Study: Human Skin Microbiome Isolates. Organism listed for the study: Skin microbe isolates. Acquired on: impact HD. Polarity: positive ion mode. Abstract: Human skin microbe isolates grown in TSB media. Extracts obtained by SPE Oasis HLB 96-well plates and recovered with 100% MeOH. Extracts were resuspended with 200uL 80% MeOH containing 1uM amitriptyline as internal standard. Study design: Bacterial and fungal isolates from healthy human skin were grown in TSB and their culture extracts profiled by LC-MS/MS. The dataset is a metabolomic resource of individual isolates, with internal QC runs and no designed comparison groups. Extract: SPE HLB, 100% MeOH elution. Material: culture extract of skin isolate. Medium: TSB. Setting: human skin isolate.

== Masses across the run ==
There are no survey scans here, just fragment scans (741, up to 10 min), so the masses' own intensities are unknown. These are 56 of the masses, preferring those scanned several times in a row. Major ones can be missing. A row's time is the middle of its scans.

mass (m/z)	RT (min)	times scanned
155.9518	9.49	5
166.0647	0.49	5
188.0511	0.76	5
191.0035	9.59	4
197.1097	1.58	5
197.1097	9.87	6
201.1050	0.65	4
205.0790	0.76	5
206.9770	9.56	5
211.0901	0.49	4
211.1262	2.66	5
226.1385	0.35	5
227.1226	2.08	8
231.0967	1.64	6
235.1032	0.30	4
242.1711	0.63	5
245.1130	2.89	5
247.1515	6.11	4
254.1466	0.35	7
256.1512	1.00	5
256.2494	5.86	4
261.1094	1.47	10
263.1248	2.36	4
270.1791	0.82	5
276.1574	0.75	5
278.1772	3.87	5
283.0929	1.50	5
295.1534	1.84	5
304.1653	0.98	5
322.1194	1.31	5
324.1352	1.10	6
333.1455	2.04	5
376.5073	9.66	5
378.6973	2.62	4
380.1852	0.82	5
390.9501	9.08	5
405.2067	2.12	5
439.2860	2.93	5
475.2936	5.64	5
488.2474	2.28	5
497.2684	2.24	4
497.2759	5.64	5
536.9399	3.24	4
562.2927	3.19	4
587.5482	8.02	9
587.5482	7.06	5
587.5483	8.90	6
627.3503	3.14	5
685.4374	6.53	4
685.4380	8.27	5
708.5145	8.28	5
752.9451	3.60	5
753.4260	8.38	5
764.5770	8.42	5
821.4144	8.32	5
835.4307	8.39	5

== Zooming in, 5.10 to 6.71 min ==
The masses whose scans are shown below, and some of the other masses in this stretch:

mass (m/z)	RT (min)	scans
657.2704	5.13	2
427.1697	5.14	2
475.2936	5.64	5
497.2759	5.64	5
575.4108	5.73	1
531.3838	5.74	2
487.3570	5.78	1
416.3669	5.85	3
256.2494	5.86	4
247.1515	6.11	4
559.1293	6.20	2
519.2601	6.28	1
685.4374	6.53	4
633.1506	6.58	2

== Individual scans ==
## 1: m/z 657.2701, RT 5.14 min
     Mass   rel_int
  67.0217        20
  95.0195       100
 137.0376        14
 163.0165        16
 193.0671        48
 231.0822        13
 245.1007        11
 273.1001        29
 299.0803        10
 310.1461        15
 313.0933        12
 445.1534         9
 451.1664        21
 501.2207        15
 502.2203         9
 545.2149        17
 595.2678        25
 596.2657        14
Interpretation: Formula C32H41FN6O4S2 ([M+H]+), rings plus double bonds: 15. No structure assigned.
Annotated peaks: m/z 273.1001 C10H14FN4O4+ | m/z 445.1534 C22H26FN4OS2+ | m/z 451.1664 C26H28FN2S2+ | m/z 595.2678 C31H40FN6OS2+

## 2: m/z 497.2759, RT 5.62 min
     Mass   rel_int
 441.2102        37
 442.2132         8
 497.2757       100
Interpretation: Best ion formula, uncertain: C26H34N8NaO+. This scan alone may not settle the call.

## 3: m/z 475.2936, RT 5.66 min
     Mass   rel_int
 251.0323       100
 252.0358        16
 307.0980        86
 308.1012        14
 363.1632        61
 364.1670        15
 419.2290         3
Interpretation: Best ion formula, uncertain: C26H35N8O+. Another ion of the same compound would help confirm this. Much of the strong signal is not assigned to this ion.

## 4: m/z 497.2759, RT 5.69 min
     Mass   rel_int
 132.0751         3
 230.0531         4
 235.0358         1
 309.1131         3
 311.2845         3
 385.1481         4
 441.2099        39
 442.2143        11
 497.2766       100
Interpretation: Best ion formula, uncertain: C26H34N8NaO+. This scan alone may not settle the call.

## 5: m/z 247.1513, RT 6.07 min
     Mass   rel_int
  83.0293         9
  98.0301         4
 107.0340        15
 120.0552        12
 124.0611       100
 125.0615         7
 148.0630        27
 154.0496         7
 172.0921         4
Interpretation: No formula scored well. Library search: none.

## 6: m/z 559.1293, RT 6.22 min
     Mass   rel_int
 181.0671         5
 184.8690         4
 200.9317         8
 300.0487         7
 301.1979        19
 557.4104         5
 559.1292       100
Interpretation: Best ion formula, uncertain: C26H25ClN6NaO3S+. This scan alone may not settle the call.

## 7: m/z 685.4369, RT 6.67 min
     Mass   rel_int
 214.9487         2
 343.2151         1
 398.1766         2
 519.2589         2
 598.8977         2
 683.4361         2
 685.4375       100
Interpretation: Best ion formula, uncertain: C42H63NaO4P+. This scan alone may not settle the call.

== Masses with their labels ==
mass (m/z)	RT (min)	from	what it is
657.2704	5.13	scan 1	probably C32H41FN6O4S2 [M+H]+
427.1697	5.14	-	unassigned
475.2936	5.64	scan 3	tentatively C26H35N8O+ (the spectrum may be mixed)
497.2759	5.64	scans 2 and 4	tentatively C26H34N8NaO+
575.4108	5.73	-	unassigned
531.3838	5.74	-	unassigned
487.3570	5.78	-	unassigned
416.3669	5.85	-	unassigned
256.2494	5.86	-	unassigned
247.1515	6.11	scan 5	unassigned
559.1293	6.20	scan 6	tentatively C26H25ClN6NaO3S+
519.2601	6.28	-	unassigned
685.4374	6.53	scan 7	tentatively C42H63NaO4P+
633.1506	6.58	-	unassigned